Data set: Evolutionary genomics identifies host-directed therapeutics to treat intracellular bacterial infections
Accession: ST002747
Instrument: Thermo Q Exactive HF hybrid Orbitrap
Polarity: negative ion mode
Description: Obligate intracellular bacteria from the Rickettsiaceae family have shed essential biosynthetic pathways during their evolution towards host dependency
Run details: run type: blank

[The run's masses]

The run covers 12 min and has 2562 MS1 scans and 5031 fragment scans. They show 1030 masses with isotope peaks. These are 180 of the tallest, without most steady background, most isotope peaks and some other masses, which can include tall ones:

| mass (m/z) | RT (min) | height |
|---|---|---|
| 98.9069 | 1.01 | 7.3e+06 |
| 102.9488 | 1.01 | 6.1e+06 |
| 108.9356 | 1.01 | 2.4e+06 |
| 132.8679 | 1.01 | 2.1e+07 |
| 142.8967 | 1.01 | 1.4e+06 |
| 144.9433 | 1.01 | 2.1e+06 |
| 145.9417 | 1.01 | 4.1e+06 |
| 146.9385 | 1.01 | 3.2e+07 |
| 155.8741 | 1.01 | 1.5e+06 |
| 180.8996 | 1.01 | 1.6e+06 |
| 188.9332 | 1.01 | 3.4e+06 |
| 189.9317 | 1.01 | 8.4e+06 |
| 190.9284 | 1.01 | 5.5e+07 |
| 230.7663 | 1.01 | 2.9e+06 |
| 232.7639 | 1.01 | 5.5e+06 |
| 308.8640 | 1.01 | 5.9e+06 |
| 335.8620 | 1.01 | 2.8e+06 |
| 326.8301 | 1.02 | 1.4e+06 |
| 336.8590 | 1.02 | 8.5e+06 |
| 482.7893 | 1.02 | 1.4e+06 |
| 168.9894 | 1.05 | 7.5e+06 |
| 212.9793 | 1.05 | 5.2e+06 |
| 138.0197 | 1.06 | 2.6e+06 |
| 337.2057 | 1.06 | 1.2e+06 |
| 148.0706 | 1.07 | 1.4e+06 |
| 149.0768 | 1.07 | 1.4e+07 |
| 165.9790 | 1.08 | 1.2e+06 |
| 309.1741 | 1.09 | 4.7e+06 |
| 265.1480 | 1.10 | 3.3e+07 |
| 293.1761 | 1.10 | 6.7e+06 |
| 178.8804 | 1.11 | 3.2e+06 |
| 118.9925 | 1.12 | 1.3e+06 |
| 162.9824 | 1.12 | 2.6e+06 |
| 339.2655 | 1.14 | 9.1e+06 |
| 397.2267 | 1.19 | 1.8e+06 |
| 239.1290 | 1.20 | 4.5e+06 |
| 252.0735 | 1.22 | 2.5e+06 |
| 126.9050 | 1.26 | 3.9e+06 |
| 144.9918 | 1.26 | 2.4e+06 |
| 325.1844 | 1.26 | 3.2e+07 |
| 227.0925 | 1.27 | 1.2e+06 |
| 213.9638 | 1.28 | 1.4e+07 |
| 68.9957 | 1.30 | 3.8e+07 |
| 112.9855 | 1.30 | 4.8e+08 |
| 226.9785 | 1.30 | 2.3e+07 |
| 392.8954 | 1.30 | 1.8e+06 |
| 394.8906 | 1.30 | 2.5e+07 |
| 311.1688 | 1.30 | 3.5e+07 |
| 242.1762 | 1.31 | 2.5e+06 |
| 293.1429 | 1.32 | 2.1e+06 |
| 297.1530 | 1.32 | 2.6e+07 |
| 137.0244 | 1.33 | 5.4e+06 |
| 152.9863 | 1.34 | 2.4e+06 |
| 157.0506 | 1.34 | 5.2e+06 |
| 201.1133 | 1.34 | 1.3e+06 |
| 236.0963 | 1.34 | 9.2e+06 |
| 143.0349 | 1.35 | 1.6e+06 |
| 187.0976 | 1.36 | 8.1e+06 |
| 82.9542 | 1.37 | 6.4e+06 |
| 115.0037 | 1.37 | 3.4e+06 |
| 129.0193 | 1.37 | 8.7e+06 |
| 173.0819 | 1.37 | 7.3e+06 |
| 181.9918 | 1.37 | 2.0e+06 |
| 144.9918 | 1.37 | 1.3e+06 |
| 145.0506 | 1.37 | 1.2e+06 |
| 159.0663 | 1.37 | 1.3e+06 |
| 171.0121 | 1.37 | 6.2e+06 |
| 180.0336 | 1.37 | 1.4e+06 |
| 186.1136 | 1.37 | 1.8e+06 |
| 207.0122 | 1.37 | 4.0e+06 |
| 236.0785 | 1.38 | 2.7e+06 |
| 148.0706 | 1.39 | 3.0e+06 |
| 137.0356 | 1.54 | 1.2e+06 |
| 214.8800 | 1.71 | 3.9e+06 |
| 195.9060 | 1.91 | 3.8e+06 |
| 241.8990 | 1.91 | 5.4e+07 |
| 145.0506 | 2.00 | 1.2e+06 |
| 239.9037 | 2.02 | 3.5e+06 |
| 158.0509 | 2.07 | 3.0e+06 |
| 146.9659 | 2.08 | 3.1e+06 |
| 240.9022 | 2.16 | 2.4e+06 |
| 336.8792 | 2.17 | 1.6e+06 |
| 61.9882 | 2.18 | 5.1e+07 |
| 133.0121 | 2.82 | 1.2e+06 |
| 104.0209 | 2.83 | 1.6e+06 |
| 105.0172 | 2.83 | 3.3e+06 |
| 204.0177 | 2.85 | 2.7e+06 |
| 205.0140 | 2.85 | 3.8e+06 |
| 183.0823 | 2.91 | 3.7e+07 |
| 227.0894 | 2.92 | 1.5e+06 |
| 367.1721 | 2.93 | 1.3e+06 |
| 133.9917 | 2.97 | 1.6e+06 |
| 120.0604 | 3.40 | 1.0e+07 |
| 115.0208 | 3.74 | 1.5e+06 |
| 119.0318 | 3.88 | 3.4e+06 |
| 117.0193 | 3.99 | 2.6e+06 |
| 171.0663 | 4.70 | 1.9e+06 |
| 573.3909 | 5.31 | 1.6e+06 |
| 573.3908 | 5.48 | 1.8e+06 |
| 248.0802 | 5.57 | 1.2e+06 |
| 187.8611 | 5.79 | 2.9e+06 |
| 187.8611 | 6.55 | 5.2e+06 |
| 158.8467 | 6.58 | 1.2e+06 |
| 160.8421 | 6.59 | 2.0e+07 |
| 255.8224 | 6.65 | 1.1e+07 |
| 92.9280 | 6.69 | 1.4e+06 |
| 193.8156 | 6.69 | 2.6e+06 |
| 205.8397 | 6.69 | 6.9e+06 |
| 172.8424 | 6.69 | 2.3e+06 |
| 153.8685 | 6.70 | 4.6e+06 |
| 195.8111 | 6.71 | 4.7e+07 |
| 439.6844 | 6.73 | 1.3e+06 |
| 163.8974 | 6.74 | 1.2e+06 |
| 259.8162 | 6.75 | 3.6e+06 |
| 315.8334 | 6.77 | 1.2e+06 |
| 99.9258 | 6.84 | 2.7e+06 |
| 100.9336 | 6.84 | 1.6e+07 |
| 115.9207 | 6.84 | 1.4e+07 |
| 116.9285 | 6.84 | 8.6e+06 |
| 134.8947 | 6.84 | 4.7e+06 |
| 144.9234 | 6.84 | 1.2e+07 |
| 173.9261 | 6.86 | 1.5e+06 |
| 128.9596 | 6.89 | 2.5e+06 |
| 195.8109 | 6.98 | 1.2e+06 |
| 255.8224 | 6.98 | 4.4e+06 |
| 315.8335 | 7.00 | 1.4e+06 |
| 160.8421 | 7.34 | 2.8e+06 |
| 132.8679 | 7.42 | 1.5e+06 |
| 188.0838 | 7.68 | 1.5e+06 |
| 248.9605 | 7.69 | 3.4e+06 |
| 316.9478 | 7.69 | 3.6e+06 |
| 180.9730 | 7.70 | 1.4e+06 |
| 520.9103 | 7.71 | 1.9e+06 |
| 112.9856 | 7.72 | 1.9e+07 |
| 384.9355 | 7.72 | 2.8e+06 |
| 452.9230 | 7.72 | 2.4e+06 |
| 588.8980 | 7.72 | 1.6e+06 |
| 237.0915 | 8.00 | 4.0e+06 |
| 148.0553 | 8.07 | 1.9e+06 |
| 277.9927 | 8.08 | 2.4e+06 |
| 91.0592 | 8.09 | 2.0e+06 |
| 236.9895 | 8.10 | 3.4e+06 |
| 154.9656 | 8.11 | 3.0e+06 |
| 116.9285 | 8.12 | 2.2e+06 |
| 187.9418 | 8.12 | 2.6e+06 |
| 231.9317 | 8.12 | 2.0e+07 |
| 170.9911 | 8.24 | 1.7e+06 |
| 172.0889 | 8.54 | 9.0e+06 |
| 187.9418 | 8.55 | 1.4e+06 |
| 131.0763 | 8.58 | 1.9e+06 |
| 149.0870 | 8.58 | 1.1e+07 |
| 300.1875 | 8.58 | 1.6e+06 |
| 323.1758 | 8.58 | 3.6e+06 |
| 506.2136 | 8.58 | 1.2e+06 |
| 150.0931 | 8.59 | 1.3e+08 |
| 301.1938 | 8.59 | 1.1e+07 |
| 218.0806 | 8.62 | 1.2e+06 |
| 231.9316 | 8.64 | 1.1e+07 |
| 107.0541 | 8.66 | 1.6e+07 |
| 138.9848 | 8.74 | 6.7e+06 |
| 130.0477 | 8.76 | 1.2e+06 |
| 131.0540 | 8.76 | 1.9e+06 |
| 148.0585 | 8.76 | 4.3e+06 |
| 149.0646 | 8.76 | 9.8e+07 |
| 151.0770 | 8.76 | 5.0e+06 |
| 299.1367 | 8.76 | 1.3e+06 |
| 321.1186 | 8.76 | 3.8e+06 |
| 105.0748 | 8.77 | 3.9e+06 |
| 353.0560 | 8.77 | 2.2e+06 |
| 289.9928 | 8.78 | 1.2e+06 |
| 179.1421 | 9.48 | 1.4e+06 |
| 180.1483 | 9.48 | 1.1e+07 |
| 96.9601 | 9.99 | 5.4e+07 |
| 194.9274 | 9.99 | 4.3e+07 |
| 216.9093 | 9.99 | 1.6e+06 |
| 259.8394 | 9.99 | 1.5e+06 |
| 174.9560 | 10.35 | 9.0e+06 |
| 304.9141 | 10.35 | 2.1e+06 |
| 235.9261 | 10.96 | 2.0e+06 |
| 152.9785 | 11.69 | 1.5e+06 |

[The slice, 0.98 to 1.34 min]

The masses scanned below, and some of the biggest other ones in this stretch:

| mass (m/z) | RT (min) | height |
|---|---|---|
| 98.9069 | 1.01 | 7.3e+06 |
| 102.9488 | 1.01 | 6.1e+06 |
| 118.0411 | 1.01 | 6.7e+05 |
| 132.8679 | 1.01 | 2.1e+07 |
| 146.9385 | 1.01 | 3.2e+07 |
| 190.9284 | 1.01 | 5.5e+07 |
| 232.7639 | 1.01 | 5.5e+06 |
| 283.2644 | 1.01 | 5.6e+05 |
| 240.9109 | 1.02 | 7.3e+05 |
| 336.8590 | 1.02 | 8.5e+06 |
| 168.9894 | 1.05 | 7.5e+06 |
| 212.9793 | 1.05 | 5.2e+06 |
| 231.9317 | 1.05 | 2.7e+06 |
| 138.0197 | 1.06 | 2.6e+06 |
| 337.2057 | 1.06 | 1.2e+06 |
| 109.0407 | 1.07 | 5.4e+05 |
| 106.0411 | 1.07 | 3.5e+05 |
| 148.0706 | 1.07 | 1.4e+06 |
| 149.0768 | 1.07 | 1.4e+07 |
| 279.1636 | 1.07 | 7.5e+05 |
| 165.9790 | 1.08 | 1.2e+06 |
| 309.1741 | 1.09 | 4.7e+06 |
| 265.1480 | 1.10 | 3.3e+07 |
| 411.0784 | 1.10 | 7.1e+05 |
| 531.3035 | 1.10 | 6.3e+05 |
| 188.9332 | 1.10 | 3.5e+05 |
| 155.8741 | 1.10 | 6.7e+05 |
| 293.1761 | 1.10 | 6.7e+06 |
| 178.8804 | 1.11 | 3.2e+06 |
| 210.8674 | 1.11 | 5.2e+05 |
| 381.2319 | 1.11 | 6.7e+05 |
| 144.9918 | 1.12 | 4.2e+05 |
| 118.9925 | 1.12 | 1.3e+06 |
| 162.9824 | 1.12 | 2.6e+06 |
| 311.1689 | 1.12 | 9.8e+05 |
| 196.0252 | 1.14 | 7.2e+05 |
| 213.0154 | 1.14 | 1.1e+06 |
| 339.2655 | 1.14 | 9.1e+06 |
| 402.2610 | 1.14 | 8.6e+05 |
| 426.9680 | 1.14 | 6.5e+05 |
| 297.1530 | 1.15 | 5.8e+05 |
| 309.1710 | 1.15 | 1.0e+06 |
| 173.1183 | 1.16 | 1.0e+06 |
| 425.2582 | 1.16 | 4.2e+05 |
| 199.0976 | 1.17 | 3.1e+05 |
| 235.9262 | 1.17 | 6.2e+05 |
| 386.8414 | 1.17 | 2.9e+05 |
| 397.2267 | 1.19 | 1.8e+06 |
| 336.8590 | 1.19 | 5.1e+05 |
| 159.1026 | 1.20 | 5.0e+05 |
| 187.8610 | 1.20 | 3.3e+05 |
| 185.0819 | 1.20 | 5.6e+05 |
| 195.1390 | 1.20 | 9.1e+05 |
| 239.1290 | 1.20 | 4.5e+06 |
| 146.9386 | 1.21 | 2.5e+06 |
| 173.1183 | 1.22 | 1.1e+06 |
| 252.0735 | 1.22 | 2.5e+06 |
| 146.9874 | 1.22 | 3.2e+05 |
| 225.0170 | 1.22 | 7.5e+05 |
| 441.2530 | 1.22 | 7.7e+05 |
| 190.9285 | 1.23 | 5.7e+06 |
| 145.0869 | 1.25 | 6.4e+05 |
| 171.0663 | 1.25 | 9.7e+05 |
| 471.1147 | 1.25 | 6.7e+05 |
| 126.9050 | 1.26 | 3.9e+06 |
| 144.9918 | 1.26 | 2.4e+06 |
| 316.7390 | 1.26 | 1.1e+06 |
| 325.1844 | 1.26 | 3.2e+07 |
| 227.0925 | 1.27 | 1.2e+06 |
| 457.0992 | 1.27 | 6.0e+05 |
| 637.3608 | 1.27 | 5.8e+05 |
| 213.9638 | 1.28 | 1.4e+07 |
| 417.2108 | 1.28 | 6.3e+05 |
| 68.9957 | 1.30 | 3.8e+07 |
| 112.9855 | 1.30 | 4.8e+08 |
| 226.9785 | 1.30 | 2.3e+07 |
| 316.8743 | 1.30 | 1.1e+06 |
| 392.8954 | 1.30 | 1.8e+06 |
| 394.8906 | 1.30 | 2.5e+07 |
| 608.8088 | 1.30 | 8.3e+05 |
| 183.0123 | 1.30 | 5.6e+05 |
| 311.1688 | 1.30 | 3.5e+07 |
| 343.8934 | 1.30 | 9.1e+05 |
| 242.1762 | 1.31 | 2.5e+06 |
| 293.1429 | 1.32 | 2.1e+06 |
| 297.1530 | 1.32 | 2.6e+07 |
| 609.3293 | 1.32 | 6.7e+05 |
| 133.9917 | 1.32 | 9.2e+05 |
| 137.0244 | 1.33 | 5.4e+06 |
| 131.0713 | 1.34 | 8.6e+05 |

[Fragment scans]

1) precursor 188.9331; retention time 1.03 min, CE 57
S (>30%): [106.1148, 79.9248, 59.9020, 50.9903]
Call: Reads as inorganic or metal-containing ion. A better scan would help confirm this.

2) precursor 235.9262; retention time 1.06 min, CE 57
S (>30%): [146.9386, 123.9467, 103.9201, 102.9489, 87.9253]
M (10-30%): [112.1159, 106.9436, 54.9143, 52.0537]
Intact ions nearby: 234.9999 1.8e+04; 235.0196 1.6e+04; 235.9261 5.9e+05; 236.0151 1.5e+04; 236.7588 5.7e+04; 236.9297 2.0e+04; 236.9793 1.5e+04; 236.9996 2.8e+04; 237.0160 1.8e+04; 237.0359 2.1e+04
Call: Reads as inorganic or metal-containing ion.

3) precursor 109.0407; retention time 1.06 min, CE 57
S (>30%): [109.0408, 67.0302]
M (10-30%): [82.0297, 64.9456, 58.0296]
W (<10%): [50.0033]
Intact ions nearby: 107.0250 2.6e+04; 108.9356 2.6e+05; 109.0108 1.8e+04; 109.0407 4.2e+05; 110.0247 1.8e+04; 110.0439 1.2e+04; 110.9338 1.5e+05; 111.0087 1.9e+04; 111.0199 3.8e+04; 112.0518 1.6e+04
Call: Ion C5H5N2O-, likely [M-H]- of C5H6N2O; structure open.
Ranked candidates for C5H6N2O [M-H]-: N-[(Z)-2-cyanoethenyl]acetamide, CC(=O)NC=CC#N 0.50 | N-(1-cyanoethenyl)acetamide, C=C(C#N)NC(C)=O 0.12 | 1-Acetylimidazole, CC(=O)n1ccnc1 0.04 | other 0.34
Annotated peaks: 50.0033 = C3N- loss of C2H5NO | 67.0302 = C3H3N2- loss of C2H2O | 82.0297 = C4H4NO- loss of HCN | 109.0408 = C5H5N2O- precursor

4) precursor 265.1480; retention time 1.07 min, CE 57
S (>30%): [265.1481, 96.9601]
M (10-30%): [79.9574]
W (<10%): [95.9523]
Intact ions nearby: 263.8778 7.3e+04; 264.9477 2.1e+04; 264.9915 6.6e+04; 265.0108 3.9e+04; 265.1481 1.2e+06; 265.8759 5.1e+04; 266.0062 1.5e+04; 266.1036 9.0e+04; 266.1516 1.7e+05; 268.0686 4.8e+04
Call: [M-H]- of C12H26O4S: Dodecyl sulfate, CCCCCCCCCCCCOS(=O)(=O)O, or an isomer much like it. Likely class: Organic sulfuric acids and derivatives.
Annotated peaks: 96.9601 = HO4S- | 265.1481 = C12H25O4S- precursor

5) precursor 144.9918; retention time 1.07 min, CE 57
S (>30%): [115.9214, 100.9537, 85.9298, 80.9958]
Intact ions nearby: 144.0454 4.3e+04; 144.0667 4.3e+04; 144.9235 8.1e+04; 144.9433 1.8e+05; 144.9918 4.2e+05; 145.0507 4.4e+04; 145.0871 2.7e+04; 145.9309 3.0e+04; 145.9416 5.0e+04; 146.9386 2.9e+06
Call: Tentative composition C3HF4O2-. Much of the strong signal is not assigned to this ion.

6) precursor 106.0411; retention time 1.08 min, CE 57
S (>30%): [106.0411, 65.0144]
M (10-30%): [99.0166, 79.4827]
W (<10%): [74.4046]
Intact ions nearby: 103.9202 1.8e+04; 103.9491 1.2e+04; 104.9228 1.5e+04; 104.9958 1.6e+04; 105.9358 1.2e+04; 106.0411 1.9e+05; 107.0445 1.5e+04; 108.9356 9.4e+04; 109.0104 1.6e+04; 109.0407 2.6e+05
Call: Composition C5H4N3-; not identified further. Possibly formed in the source.
Annotated peaks: 65.0144 = C3HN2- loss of C2H3N | 106.0411 = C5H4N3- precursor

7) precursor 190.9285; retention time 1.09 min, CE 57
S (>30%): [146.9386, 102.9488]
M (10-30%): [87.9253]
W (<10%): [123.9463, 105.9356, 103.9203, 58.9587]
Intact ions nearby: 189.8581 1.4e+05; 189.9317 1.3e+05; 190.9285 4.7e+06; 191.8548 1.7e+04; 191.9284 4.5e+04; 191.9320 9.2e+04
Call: Reads as inorganic or metal-containing ion.

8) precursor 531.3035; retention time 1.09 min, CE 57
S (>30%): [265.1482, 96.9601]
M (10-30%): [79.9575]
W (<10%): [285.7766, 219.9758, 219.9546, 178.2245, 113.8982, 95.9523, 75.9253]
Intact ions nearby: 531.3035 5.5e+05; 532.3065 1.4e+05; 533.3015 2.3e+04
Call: Appears at about the same time as scan 4, and together they fit one molecule, C12H26O4S, as [M-H]- there and [2M-H]- here. The ion is then C24H51O8S2-.
Annotated peaks: 96.9601 = HO4S- | 265.1482 = C12H25O4S-

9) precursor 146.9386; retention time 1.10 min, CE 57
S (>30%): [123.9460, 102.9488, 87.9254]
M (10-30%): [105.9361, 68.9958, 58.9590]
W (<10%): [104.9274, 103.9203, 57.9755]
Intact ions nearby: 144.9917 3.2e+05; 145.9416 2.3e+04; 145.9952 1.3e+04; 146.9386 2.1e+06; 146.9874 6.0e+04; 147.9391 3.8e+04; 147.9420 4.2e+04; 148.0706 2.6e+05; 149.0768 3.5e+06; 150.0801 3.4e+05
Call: Reads as inorganic or metal-containing ion.

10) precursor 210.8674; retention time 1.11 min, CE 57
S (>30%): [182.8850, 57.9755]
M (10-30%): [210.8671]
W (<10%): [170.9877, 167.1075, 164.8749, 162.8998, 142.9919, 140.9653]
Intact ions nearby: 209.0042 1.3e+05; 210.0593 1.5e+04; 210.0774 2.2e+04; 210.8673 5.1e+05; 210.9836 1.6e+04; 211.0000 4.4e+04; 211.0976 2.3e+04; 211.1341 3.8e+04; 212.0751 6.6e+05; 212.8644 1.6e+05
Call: Reads as inorganic or metal-containing ion.

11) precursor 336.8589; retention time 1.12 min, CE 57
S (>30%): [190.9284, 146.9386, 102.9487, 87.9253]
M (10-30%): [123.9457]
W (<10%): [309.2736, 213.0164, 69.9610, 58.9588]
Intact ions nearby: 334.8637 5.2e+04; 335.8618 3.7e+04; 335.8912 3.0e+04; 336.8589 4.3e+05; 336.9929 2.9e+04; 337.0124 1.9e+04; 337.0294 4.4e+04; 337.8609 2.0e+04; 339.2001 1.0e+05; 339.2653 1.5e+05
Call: Reads as inorganic or metal-containing ion.

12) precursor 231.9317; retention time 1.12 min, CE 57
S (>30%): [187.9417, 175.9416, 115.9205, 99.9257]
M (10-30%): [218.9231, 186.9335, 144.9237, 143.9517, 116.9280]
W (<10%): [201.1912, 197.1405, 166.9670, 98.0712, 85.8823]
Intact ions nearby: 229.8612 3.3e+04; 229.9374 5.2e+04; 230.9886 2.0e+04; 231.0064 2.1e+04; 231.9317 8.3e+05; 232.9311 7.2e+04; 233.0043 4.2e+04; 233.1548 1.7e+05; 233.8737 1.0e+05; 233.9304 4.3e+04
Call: Reads as inorganic or metal-containing ion.

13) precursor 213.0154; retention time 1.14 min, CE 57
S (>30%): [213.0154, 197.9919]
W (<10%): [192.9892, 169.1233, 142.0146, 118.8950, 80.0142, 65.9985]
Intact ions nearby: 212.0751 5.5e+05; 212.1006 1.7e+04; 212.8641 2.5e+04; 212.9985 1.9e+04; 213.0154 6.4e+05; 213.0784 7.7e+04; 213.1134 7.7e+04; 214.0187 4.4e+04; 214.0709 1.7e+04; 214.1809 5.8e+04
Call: Ion C7H5N2O6-, likely [M-H]- of C7H6N2O6; structure open.
Ranked candidates for C7H6N2O6 [M-H]-: 2-Methoxy-4,6-dinitrophenol, COc1cc([N+](=O)[O-])cc([N+](=O)[O-])c1O 0.10 | 3,5-dinitroguaiacol, COc1c(O)cc([N+](=O)[O-])cc1[N+](=O)[O-] 0.06 | 2-methoxy-3,4-dinitrophenol, COc1c(O)ccc([N+](=O)[O-])c1[N+](=O)[O-] 0.04 | other 0.80
Annotated peaks: 142.0146 = C5H4NO4- loss of C2HNO2 | 213.0154 = C7H5N2O6- precursor

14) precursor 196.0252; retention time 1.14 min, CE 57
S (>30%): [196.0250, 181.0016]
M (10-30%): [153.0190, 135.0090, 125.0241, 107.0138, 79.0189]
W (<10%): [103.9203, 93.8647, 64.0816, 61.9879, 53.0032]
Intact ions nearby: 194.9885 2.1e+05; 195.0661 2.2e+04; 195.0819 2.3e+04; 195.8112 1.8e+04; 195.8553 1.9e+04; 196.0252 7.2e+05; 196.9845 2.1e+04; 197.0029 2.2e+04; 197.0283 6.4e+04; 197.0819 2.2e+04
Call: [M-H]- of C8H7NO5, probably 5-Nitrovanillin, COc1cc(C=O)cc([N+](=O)[O-])c1O.
Ranked candidates for C8H7NO5 [M-H]-: 5-Nitrovanillin, COc1cc(C=O)cc([N+](=O)[O-])c1O 0.74 | other 0.26
Annotated peaks: 53.0032 = C3HO- | 79.0189 = C5H3O- | 125.0241 = C6H5O3- loss of C2HNO2 | 153.0190 = C7H5O4- loss of HNCO | 196.0250 = C8H6NO5- precursor

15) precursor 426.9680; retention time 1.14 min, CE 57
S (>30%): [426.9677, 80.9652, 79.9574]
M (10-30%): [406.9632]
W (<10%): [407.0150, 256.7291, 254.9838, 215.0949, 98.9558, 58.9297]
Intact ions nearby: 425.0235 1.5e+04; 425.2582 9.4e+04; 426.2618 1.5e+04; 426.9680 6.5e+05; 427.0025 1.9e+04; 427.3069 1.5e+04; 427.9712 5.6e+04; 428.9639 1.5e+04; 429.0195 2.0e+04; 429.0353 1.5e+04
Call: Reads as inorganic or metal-containing ion.

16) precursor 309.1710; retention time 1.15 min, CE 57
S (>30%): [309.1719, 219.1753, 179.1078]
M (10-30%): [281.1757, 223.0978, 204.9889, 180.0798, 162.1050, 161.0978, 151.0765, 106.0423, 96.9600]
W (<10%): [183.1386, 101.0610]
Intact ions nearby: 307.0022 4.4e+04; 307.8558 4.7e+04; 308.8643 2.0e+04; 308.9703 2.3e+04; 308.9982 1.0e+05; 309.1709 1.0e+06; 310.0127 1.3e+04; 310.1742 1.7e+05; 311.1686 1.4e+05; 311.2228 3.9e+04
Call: Ion C17H25O5-, likely [M-H]- of C17H26O5; structure open.
Annotated peaks: 101.0610 = C5H9O2- | 106.0423 = C7H6O-• | 151.0765 = C9H11O2- | 161.0978 = C11H13O- | 162.1050 = C11H14O-• | 179.1078 = C11H15O2- | 180.0798 = C10H12O3-• | 183.1386 = C11H19O2- | 219.1753 = C15H23O- loss of C2H2O4 | 223.0978 = C12H15O4- loss of C5H10O | 281.1757 = C16H25O4- loss of CO | 309.1719 = C17H25O5- precursor

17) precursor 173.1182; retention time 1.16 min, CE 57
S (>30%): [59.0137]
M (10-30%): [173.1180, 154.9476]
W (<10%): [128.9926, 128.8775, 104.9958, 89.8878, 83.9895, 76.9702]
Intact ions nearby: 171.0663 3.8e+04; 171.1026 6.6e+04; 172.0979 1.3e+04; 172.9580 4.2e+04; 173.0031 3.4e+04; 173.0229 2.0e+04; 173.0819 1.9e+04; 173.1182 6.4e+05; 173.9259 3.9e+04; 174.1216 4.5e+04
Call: Composition C9H17O3-; not identified further.
Annotated peaks: 59.0137 = C2H3O2- | 173.1180 = C9H17O3- precursor

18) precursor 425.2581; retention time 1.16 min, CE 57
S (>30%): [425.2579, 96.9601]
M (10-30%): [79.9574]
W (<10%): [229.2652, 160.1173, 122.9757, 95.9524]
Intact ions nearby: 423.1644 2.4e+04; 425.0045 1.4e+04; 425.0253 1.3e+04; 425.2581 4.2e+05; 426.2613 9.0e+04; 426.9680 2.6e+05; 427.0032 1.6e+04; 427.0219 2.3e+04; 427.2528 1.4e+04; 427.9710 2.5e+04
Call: [M-H]- of C20H42O7S; a weak lead is 2-[2-(2-tetradecoxyethoxy)ethoxy]ethyl hydrogen sulfate, CCCCCCCCCCCCCCOCCOCCOCCOS(=O)(=O)O or something close to it. Likely class: Organic sulfuric acids and derivatives.
Annotated peaks: 96.9601 = HO4S- | 122.9757 = C2H3O4S- | 425.2579 = C20H41O7S- precursor

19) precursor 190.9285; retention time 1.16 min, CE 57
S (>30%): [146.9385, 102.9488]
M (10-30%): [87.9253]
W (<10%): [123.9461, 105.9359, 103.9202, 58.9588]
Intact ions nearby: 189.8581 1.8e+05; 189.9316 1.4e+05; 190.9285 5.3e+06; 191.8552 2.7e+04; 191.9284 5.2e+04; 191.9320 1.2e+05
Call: Reads as inorganic or metal-containing ion.

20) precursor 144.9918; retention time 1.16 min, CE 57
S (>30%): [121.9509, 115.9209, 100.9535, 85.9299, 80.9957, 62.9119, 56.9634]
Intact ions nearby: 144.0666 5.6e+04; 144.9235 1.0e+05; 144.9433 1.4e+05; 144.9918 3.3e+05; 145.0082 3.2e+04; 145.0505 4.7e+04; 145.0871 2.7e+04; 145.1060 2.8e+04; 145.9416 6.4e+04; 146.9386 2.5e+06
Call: Tentative composition C3HF4O2-. Much of the strong signal is not assigned to this ion. The spectrum may be mixed.

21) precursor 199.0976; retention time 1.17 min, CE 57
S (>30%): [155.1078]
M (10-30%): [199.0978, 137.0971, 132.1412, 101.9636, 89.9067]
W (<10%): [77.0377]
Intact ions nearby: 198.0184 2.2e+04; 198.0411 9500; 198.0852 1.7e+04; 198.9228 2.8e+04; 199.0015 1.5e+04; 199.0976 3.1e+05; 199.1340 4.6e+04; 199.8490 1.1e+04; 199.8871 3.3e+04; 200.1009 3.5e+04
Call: Ion C10H15O4-, likely [M-H]- of C10H16O4; structure open.
Ranked candidates for C10H16O4 [M-H]-: 2,7-dimethyloct-4-enedioic acid, CC(CC=CCC(C)C(=O)O)C(=O)O 0.28 | other 0.72
Annotated peaks: 137.0971 = C9H13O- loss of CH2O3 | 155.1078 = C9H15O2- loss of CO2 | 199.0978 = C10H15O4- precursor

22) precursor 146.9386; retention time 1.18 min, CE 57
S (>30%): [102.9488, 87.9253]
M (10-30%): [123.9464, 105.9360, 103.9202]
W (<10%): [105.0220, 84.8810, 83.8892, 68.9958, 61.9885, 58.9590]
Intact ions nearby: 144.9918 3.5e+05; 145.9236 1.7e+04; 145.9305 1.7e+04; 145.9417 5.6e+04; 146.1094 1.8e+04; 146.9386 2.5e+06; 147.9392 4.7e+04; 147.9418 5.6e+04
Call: Reads as inorganic or metal-containing ion.

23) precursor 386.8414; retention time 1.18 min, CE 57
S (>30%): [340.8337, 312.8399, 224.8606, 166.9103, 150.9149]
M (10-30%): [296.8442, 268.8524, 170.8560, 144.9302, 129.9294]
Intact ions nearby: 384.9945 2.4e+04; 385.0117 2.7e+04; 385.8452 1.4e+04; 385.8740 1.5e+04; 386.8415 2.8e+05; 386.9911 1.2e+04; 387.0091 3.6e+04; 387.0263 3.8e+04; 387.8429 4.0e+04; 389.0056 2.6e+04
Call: Reads as inorganic or metal-containing ion.

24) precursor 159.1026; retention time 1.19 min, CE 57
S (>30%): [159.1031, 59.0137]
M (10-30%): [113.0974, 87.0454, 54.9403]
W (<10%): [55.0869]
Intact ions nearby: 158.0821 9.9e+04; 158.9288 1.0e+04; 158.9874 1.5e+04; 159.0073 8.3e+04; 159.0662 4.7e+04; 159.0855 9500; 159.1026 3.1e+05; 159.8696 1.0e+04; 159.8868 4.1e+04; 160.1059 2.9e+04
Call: Composition C8H15O3-; not identified further.
Annotated peaks: 59.0137 = C2H3O2- | 87.0454 = C4H7O2- loss of C4H8O | 113.0974 = C7H13O- loss of CH2O2 | 159.1031 = C8H15O3- precursor

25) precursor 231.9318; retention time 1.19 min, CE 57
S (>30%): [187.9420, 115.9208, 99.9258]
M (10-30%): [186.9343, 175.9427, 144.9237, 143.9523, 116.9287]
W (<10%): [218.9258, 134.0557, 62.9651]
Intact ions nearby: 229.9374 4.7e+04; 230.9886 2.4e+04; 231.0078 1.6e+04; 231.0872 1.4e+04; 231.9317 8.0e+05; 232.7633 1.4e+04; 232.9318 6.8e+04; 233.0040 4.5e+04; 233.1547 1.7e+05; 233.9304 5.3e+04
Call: Reads as inorganic or metal-containing ion.

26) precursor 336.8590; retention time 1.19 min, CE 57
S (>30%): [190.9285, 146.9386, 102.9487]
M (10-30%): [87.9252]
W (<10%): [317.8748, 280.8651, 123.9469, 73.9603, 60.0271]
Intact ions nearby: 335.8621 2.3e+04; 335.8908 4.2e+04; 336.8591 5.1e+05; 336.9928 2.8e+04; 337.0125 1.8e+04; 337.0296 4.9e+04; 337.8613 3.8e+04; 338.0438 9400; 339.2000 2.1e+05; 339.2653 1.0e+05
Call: Reads as inorganic or metal-containing ion.

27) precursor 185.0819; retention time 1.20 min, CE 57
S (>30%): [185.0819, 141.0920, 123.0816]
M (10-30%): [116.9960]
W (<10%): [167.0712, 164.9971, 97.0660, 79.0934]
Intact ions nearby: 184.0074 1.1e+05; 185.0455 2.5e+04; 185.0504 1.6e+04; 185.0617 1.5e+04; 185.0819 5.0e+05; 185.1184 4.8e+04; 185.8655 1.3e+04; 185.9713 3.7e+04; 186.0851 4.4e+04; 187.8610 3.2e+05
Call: Ion C9H13O4-, likely [M-H]- of C9H14O4; structure open.
Ranked candidates for C9H14O4 [M-H]-: 1,1-Cyclopentanediacetic acid, O=C(O)CC1(CC(=O)O)CCCC1 0.08 | Gabapentin Related Compound E, O=C(O)CC1(C(=O)O)CCCCC1 0.05 | 3-(Carboxymethyl)-2,2-dimethylcyclobutanecarboxylic acid, CC1(C)C(CC(=O)O)CC1C(=O)O 0.03 | other 0.84
Annotated peaks: 97.0660 = C6H9O- loss of C3H4O3 | 123.0816 = C8H11O- loss of CH2O3 | 141.0920 = C8H13O2- loss of CO2 | 167.0712 = C9H11O3- loss of H2O | 185.0819 = C9H13O4- precursor

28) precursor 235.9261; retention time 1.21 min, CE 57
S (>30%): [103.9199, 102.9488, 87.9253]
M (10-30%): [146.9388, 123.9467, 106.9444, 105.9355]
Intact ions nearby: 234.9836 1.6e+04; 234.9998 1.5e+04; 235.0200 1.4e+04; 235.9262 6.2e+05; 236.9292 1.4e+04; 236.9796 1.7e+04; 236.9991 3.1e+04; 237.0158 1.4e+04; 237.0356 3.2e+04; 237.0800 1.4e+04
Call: Reads as inorganic or metal-containing ion.

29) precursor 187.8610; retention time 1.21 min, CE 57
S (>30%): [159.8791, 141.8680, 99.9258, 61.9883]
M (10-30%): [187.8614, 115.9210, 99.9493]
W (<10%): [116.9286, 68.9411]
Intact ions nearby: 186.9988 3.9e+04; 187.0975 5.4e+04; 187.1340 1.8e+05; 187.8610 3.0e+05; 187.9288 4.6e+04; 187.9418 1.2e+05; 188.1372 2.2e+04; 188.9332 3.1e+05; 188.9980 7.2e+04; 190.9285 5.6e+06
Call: Reads as inorganic or metal-containing ion.

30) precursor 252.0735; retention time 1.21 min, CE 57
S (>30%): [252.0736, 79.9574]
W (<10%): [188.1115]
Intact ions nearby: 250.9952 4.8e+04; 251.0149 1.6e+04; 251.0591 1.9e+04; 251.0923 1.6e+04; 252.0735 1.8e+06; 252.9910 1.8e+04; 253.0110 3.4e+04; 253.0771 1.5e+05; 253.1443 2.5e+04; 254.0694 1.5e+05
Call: Ion C9H18NO3S2-, likely [M-H]- of C9H19NO3S2; structure open.
Annotated peaks: 188.1115 = C9H18NOS- loss of O2S | 252.0736 = C9H18NO3S2- precursor

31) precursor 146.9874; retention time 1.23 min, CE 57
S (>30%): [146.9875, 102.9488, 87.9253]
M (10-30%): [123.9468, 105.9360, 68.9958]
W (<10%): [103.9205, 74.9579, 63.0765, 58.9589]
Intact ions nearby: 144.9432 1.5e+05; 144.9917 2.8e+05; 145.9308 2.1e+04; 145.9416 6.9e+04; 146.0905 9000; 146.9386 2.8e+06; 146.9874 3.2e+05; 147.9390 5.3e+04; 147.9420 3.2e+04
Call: Reads as inorganic or metal-containing ion. The spectrum may be mixed.

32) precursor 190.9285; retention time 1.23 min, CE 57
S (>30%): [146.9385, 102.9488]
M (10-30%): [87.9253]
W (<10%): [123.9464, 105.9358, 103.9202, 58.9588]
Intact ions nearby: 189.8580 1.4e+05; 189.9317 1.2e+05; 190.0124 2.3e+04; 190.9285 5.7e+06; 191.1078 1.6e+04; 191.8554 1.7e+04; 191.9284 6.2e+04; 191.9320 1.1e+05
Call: Reads as inorganic or metal-containing ion.

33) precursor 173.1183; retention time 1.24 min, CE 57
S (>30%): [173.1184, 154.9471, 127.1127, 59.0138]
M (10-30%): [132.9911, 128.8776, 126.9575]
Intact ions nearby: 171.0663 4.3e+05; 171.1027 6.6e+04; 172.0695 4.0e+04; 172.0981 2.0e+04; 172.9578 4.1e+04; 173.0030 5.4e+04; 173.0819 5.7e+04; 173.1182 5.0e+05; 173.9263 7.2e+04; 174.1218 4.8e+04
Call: Composition C9H17O3-; not identified further. A better scan would help confirm this.
Annotated peaks: 59.0138 = C2H3O2- | 127.1127 = C8H15O- loss of CH2O2 | 173.1184 = C9H17O3- precursor

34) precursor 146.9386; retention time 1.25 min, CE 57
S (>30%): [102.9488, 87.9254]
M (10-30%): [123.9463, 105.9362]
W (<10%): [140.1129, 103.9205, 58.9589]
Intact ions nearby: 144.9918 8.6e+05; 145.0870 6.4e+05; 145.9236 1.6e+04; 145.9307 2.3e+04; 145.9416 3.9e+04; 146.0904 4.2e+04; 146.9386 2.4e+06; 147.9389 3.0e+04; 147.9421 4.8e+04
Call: Reads as inorganic or metal-containing ion.

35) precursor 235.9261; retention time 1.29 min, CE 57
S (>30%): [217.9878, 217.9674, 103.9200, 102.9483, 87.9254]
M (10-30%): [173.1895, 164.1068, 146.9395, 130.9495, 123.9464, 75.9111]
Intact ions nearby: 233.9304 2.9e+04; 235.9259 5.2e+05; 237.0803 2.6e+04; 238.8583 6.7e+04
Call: Reads as inorganic or metal-containing ion.

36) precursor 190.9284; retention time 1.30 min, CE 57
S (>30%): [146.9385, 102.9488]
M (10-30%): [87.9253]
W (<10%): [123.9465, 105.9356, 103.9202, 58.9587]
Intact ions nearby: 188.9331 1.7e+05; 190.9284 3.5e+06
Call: Reads as inorganic or metal-containing ion.

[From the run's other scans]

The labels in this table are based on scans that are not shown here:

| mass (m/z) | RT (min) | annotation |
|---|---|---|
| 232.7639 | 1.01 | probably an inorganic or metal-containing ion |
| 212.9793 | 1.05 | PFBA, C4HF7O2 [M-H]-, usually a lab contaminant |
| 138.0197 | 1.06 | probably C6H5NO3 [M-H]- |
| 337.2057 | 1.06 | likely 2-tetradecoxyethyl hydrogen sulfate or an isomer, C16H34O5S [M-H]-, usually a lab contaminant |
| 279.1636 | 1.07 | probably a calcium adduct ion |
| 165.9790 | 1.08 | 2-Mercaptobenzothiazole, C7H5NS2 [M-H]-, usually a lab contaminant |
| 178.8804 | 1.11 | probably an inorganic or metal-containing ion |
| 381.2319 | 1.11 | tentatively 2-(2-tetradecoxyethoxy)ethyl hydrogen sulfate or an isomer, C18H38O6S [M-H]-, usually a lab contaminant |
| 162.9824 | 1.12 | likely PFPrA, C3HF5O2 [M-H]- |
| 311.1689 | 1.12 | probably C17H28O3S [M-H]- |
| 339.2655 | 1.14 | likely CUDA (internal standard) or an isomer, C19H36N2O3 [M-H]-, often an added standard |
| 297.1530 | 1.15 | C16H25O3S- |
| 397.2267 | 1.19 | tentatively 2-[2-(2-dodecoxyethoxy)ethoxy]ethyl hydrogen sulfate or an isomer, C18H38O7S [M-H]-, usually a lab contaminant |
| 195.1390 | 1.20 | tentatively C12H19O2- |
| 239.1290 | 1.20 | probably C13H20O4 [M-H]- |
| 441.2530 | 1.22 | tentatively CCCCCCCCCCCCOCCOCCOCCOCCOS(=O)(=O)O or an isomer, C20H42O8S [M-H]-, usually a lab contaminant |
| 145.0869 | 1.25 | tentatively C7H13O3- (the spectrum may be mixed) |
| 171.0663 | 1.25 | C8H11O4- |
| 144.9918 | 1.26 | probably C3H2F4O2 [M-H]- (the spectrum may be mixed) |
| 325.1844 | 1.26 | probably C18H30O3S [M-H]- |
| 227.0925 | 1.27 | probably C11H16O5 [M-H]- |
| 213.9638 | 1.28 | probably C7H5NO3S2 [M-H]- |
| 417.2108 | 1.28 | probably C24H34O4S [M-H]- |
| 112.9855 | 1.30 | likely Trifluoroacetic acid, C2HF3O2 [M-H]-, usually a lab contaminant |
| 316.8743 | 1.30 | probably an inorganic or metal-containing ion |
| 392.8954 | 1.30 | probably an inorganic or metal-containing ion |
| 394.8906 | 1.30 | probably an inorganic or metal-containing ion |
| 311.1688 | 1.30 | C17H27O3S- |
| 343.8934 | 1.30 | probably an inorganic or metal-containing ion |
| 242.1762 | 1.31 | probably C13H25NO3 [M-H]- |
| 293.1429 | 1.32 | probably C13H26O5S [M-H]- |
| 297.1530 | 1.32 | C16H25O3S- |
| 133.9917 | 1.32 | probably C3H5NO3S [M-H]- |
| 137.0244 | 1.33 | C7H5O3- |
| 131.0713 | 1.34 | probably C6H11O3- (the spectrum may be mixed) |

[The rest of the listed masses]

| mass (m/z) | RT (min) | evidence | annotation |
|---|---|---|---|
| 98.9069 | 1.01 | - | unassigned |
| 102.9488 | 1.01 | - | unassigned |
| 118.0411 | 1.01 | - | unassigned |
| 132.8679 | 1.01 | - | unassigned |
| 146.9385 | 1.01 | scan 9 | probably an inorganic or metal-containing ion |
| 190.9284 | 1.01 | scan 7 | probably an inorganic or metal-containing ion |
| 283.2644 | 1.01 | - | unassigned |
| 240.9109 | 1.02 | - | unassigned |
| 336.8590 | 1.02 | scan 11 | probably an inorganic or metal-containing ion |
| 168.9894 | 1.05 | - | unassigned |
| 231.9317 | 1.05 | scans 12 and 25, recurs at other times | probably an inorganic or metal-containing ion (perhaps background, or a peak's tail) |
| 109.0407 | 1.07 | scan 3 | probably C5H6N2O [M-H]- |
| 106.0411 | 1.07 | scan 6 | probably C5H4N3- |
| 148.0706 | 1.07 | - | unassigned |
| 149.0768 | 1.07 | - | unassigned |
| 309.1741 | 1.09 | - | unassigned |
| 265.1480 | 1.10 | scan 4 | Dodecyl sulfate or an isomer, C12H26O4S [M-H]-, usually a lab contaminant |
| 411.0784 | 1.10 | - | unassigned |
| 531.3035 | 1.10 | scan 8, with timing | probably [2M-H]- of the molecule that gives 265.1480 (Dodecyl sulfate or an isomer), usually a lab contaminant |
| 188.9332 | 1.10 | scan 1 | probably an inorganic or metal-containing ion |
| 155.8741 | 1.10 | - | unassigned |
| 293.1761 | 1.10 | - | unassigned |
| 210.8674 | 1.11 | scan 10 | probably an inorganic or metal-containing ion |
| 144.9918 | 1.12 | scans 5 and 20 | tentatively C3HF4O2- (the spectrum may be mixed) |
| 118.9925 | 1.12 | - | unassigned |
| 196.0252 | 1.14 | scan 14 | likely 5-Nitrovanillin, C8H7NO5 [M-H]- |
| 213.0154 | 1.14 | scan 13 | probably C7H6N2O6 [M-H]- |
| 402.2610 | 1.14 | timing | probably [M+NO3]- of the molecule that gives 339.2655 (likely CUDA (internal standard) or an isomer), often an added standard |
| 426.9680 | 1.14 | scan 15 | probably an inorganic or metal-containing ion |
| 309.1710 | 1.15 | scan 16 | probably C17H26O5 [M-H]- |
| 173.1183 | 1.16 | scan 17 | C9H17O3- |
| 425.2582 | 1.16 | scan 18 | tentatively 2-[2-(2-tetradecoxyethoxy)ethoxy]ethyl hydrogen sulfate or an isomer, C20H42O7S [M-H]-, usually a lab contaminant |
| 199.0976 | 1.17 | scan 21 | probably C10H16O4 [M-H]- |
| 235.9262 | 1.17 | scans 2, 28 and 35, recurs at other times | probably an inorganic or metal-containing ion (perhaps background, or a peak's tail) |
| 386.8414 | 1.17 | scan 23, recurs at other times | probably an inorganic or metal-containing ion (perhaps background, or a peak's tail) |
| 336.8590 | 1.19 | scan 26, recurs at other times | probably an inorganic or metal-containing ion (perhaps background, or a peak's tail) |
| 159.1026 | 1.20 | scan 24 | C8H15O3- |
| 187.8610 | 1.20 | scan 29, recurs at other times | probably an inorganic or metal-containing ion (perhaps background, or a peak's tail) |
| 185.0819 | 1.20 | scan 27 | probably C9H14O4 [M-H]- |
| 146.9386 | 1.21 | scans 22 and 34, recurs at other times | probably an inorganic or metal-containing ion (perhaps background, or a peak's tail) |
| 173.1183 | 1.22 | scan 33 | probably C9H17O3- |
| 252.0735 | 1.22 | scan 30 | probably C9H19NO3S2 [M-H]- |
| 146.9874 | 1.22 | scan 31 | probably an inorganic or metal-containing ion |
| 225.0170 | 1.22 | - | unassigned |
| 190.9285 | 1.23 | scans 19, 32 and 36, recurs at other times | probably an inorganic or metal-containing ion (perhaps background, or a peak's tail) |
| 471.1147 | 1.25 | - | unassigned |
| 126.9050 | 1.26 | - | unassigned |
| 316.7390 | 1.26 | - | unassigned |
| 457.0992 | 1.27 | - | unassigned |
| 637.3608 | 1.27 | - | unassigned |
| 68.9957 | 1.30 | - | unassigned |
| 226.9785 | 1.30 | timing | probably [2M-H]- of the molecule that gives 112.9855 (likely Trifluoroacetic acid), usually a lab contaminant |
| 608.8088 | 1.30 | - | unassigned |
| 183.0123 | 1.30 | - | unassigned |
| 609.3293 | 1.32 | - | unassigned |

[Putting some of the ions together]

- At 1.10 min, 2 masses probably come from one molecule, Dodecyl sulfate or an isomer (C12H26O4S), usually a lab contaminant: 265.1480 [M-H]- and 531.3035 [2M-H]-.
- At 1.14 min, 2 masses probably come from one molecule, likely CUDA (internal standard) or an isomer (C19H36N2O3), often an added standard: 339.2655 [M-H]- and 402.2610 [M+NO3]-.
- At 1.30 min, 2 masses probably come from one molecule, likely Trifluoroacetic acid (C2HF3O2), usually a lab contaminant: 112.9855 [M-H]- and 226.9785 [2M-H]-.